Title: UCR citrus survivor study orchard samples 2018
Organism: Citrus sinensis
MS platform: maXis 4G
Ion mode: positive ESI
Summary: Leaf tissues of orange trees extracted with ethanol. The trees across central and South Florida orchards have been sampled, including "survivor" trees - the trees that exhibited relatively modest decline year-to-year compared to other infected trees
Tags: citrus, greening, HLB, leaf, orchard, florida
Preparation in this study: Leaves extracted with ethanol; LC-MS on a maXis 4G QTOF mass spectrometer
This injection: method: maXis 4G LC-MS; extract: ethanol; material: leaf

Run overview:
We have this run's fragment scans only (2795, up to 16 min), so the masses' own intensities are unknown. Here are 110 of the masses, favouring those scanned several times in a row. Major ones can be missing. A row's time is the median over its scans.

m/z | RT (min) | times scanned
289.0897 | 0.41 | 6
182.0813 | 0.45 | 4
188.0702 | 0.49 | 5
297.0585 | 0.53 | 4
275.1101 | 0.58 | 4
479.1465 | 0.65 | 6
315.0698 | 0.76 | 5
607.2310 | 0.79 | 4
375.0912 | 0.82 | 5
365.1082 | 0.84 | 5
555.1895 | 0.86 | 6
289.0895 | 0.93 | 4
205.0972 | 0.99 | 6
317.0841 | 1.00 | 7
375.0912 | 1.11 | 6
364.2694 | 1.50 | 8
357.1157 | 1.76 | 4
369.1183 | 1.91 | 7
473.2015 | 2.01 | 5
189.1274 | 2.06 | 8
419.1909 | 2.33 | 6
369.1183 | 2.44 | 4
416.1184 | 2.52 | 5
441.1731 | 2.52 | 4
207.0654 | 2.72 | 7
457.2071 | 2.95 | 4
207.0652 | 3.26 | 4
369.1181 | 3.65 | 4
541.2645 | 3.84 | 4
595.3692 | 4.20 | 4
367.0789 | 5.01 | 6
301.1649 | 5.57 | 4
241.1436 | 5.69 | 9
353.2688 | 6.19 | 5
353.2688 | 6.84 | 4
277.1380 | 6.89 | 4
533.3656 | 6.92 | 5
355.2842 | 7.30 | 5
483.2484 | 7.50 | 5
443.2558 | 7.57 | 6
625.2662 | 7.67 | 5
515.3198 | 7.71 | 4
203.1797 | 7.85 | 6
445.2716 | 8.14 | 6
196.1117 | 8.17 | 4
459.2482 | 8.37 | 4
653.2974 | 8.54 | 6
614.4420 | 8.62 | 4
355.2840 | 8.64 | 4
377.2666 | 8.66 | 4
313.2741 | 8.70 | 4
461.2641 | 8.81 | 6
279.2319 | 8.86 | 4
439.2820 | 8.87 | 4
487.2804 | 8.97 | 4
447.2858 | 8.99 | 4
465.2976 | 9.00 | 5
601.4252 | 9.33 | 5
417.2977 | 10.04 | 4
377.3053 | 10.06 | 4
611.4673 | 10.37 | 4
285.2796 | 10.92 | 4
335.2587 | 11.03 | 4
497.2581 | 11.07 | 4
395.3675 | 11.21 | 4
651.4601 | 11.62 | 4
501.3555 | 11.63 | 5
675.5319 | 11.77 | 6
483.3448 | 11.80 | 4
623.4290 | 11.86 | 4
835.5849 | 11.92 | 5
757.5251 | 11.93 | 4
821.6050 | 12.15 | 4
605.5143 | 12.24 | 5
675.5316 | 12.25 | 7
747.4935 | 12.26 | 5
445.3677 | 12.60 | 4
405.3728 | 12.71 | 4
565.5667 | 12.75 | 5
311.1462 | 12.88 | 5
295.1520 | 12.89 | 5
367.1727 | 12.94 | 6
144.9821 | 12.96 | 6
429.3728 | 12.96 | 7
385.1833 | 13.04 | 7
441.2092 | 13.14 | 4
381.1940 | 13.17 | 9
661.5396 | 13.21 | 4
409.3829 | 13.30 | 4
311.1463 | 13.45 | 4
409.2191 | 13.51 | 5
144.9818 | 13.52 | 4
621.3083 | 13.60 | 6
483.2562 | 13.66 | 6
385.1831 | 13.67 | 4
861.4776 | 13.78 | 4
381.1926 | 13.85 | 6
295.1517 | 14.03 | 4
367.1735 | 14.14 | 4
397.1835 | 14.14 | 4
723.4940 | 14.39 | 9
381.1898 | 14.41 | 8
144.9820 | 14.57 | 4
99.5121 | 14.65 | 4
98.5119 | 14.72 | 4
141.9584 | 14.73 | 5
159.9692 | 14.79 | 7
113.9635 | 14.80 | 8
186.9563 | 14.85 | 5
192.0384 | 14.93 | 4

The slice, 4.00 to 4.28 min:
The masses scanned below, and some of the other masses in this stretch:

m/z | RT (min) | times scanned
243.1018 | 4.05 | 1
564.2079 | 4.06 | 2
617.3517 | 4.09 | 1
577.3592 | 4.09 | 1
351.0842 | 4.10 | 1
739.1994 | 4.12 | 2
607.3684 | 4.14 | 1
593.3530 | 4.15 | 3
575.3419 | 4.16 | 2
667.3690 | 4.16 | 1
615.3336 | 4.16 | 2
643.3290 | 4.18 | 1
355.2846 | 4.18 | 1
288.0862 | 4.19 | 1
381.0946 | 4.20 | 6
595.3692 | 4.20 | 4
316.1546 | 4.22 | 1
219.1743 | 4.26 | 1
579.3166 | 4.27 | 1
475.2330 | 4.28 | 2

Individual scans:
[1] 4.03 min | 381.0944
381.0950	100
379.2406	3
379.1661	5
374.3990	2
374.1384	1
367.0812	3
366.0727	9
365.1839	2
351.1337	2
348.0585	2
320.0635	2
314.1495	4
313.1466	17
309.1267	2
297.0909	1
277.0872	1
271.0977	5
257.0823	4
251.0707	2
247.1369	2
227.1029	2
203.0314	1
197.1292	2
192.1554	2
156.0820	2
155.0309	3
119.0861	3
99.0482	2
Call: Best ion formula, uncertain: C19H18NaO7+.

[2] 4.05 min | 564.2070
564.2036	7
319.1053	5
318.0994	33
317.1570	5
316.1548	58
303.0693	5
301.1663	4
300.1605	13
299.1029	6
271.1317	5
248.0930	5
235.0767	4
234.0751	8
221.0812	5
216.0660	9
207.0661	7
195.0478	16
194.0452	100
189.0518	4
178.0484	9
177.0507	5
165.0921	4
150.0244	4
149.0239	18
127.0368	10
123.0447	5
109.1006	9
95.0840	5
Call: Best ion formula, uncertain: C27H34NO12+. A better scan would help confirm this. Estimated probability 0.80.
Assigned peaks: 564.2036 C27H34NO12+ precursor; 316.1548 C18H22NO4+; 271.1317 C17H19O3+; 234.0751 C12H12NO4+; 221.0812 C12H13O4+; 216.0660 C12H10NO3+; 194.0452 C9H8NO4+; 149.0239 C8H5O3+; 123.0447 C7H7O2+; 109.1006 C8H13+

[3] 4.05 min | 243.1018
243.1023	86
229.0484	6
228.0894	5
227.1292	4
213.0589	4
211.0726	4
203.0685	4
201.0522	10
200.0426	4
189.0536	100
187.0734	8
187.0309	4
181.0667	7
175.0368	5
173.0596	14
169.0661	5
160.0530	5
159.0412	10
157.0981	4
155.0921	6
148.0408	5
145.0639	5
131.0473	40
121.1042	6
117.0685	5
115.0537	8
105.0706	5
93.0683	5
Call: C15H15O3+; most likely C15H14O3 as [M+H]+. No structure assigned. Estimated probability 0.81.
Candidates, with the chance of each: Auraptenol, C=C(C)C(O)Cc1c(OC)ccc2ccc(=O)oc12 as [M+H-H2O]+ (0.10); 8-(2,3-dihydroxypentyl)-7-methoxychromen-2-one, CCC(O)C(O)Cc1c(OC)ccc2ccc(=O)oc12 as [M+H-2H2O]+ (0.04); other (0.86)
Assigned peaks: 243.1023 C15H15O3+ precursor; 189.0536 C11H9O3+ loss of C4H6; 173.0596 C11H9O2+ loss of C4H6O; 145.0639 C10H9O+ loss of C5H6O2; 115.0537 C9H7+; 105.0706 C8H9+

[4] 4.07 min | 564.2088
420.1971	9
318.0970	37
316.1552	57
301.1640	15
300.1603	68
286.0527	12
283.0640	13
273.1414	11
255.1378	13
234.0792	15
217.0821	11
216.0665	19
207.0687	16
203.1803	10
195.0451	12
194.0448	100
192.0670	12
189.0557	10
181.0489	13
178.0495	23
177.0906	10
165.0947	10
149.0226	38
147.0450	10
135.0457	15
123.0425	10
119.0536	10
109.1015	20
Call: Best ion formula, uncertain: C27H34NO12+. A better scan would help confirm this.

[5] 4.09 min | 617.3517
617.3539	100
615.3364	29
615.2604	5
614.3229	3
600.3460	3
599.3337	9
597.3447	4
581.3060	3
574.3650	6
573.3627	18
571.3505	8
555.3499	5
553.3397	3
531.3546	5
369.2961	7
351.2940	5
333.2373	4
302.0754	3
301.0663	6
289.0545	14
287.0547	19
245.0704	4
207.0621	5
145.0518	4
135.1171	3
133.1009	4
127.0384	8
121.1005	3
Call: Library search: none. No formula scored well. Losses from the precursor: HF to 597.3447. By mass alone: 135.1171 C10H15+, 133.1009 C10H13+, 127.0384 C6H7O3+, 121.1005 C9H13+.

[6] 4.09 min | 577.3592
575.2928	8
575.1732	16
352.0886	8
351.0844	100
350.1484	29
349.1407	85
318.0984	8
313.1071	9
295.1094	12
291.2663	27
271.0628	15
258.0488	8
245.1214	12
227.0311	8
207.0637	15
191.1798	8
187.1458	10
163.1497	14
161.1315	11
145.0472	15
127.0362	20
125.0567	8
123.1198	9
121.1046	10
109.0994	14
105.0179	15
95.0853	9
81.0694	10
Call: Best ion formula, uncertain: C29H53O11+. This ion alone may not settle the call. Some main peaks are unassigned, so the spectrum may be mixed.

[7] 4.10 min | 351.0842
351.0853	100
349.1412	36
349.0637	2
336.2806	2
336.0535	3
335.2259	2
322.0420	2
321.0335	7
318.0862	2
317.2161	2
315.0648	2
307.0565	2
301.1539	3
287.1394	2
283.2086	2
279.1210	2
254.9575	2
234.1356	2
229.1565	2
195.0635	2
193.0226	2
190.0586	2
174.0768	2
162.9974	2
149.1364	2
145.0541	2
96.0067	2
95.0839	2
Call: Best ion formula, uncertain: C18H16NaO6+.

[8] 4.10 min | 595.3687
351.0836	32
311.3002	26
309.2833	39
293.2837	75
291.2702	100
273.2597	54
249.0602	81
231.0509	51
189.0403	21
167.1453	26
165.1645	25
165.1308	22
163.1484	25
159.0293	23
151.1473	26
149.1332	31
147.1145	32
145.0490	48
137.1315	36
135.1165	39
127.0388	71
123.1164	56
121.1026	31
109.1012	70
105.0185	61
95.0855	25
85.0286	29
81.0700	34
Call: C29H55O12+; most likely C29H54O12 as [M+H]+. No structure assigned. A better scan would help confirm this. Estimated probability 0.90.
Assigned peaks: 293.2837 C20H37O+; 249.0602 C9H13O8+; 163.1484 C12H19+; 159.0293 C6H7O5+; 151.1473 C11H19+; 145.0490 C6H9O4+; 137.1315 C10H17+; 135.1165 C10H15+; 127.0388 C6H7O3+; 123.1164 C9H15+; 109.1012 C8H13+; 105.0185 C3H5O4+; 95.0855 C7H11+; 85.0286 C4H5O2+; 81.0700 C6H9+

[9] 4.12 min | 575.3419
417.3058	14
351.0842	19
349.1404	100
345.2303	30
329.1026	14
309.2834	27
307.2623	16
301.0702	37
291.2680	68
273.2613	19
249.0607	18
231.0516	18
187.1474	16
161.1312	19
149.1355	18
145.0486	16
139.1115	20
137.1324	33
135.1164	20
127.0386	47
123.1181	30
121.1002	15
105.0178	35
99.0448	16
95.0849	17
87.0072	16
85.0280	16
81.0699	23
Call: Best ion formula, uncertain: C29H51O11+. Estimated probability 0.72.
Assigned peaks: 307.2623 C20H35O2+; 301.0702 C16H13O6+; 291.2680 C20H35O+; 249.0607 C9H13O8+; 187.1474 C14H19+; 161.1312 C12H17+; 145.0486 C6H9O4+; 139.1115 C9H15O+; 137.1324 C10H17+; 135.1164 C10H15+; 127.0386 C6H7O3+; 121.1002 C9H13+; 105.0178 C3H5O4+; 99.0448 C5H7O2+; 95.0849 C7H11+; 87.0072 C3H3O3+; 85.0280 C4H5O2+; 81.0699 C6H9+

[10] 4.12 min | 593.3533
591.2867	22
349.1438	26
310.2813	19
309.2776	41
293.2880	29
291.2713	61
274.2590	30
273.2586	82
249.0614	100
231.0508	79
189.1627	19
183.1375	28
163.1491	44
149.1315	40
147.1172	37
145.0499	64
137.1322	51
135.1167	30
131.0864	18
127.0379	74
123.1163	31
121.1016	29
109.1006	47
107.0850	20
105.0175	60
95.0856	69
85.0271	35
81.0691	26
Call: C29H53O12+; most likely C29H52O12 as [M+H]+. No structure assigned.

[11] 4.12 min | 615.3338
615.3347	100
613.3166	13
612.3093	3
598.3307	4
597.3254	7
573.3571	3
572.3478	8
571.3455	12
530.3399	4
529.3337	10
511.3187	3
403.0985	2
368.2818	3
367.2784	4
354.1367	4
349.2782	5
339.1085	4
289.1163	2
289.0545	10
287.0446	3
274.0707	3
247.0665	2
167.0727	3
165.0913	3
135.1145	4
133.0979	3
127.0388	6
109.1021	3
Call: Appears at about the same time as scan 10, and the two masses fit one molecule, C29H52O12, as [M+H]+ there and [M+Na]+ here. That would make the ion C29H52NaO12+.

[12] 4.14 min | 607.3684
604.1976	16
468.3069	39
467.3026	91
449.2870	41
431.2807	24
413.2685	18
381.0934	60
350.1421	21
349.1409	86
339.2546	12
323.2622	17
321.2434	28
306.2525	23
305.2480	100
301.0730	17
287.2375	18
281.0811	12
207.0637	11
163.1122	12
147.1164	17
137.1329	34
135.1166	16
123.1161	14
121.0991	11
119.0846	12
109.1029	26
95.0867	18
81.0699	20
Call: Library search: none. No formula scored well. By mass alone: 147.1164 C11H15+, 135.1166 C10H15+, 123.1161 C9H15+, 81.0699 C6H9+.

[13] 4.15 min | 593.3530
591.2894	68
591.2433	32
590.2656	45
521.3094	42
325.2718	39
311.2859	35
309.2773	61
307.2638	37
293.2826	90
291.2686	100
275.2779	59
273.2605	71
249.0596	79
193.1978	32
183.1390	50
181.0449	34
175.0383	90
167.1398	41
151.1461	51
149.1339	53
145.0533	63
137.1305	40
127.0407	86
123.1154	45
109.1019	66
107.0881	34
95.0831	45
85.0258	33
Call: Best ion formula, uncertain: C29H53O12+. A better scan would help confirm this. Some main peaks are unassigned, so the spectrum may be mixed.

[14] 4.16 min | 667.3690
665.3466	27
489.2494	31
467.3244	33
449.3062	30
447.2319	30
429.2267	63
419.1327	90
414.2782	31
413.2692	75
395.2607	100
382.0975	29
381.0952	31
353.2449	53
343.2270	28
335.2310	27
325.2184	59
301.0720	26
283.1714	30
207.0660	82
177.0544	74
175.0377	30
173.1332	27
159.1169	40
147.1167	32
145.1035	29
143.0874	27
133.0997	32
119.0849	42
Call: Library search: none. No formula scored well. By mass alone: 159.1169 C12H15+, 147.1167 C11H15+, 119.0849 C9H11+.

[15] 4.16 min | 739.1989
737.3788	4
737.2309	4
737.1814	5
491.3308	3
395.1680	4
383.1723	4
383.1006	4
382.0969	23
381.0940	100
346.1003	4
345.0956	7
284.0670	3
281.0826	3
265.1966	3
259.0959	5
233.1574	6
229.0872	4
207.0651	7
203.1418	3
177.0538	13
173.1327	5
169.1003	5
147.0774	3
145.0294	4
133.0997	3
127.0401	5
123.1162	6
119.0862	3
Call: Best ion formula, uncertain: C38H36NaO14+. Estimated probability 0.83.
Assigned peaks: 381.0940 C19H18NaO7+; 345.0956 C18H17O7+; 259.0959 C15H15O4+; 207.0651 C11H11O4+; 177.0538 C10H9O3+; 173.1327 C13H17+; 169.1003 C13H13+; 123.1162 C9H15+

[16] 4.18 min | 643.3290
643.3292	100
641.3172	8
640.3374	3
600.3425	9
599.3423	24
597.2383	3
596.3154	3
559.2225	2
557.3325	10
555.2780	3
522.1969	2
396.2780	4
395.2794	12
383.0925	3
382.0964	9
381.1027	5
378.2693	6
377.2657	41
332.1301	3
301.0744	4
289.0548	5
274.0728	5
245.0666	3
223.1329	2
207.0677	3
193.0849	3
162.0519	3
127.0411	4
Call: Best ion formula, uncertain: C30H52NaO13+. This ion alone may not settle the call. Estimated probability 0.55.
Assigned peaks: 643.3292 C30H52NaO13+ precursor; 557.3325 C29H49O10+ loss of CH3NaO3; 395.2794 C23H39O5+; 381.1027 C14H21O12+; 377.2657 C21H38NaO4+; 289.0548 C11H13O9+; 223.1329 C13H19O3+; 193.0849 C11H13O3+

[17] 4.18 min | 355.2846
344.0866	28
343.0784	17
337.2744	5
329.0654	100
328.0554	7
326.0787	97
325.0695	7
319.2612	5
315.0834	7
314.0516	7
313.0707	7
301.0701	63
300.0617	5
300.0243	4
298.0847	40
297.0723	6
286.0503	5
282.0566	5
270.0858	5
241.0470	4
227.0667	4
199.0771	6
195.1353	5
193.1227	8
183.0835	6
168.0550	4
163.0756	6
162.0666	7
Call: Best ion formula, uncertain: C21H39O4+. Some main peaks are unassigned, so the spectrum may be mixed.

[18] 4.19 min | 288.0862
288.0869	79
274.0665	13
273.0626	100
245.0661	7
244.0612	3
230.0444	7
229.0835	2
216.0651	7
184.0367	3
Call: C15H14NO5+; most likely C15H13NO5 as [M+H]+. No structure assigned. Estimated probability 1.00.
Assigned peaks: 288.0869 C15H14NO5+ precursor; 273.0626 C14H11NO5+•; 230.0444 C12H8NO4+ loss of C3H6O; 216.0651 C12H10NO3+ loss of C3H4O2

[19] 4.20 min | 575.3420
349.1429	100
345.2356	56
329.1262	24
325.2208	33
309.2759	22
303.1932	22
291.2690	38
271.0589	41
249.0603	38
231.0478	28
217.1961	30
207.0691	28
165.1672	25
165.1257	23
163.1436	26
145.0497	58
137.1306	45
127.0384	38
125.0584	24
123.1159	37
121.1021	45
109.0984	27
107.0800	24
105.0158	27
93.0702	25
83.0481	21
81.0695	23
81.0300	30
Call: Best ion formula, uncertain: C29H51O11+. A better scan would help confirm this.

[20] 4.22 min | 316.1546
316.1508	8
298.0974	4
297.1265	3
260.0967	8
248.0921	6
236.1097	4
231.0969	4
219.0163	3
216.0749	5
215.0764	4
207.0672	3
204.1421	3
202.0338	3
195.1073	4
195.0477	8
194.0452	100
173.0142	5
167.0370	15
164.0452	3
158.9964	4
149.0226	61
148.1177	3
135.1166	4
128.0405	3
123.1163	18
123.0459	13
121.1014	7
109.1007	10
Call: The ion is C18H22NO4+. Estimated probability 0.95.
Assigned peaks: 316.1508 C18H22NO4+ precursor; 248.0921 C13H14NO4+ loss of C5H8; 194.0452 C9H8NO4+; 149.0226 C8H5O3+; 135.1166 C10H15+; 123.1163 C9H15+; 121.1014 C9H13+; 109.1007 C8H13+

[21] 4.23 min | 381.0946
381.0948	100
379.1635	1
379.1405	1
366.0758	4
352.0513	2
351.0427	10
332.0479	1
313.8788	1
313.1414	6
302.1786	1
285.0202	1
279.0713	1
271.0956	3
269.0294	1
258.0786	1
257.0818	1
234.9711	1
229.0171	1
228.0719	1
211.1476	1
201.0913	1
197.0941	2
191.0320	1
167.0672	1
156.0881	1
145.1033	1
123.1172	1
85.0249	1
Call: Best ion formula, uncertain: C19H18NaO7+.

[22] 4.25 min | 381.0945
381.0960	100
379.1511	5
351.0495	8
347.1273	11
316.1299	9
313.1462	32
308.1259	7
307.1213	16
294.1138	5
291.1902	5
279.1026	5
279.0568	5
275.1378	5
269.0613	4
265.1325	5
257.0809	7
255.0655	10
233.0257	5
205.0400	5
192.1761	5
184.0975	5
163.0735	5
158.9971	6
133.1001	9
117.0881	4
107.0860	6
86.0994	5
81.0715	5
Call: Best ion formula, uncertain: C19H18NaO7+.

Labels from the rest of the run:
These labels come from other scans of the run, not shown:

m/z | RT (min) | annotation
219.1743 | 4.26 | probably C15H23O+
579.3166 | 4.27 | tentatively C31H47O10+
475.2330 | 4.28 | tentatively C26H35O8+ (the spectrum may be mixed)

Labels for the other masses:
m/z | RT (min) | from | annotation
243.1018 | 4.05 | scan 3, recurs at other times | probably C15H14O3 [M+H]+ (perhaps background, or a peak's tail)
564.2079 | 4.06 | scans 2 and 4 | tentatively C27H34NO12+
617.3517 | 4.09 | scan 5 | no label
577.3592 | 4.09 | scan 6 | tentatively C29H53O11+ (the spectrum may be mixed)
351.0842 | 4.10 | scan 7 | tentatively C18H16NaO6+
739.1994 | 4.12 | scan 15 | tentatively C38H36NaO14+
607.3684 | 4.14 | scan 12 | no label
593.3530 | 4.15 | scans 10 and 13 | probably C29H52O12 [M+H]+
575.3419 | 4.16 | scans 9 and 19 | tentatively C29H51O11+
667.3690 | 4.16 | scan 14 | no label
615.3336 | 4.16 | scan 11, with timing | probably [M+Na]+ of the molecule that gives 593.3530 (C29H52O12)
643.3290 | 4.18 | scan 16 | tentatively C30H52NaO13+
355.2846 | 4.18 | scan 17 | tentatively C21H39O4+ (the spectrum may be mixed)
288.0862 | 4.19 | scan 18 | probably C15H13NO5 [M+H]+
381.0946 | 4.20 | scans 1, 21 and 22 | tentatively C19H18NaO7+
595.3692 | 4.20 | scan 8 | probably C29H54O12 [M+H]+
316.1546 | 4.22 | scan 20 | C18H22NO4+

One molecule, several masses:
- At 4.15 min, 2 masses probably come from one molecule, C29H52O12: 593.3530 [M+H]+ and 615.3336 [M+Na]+.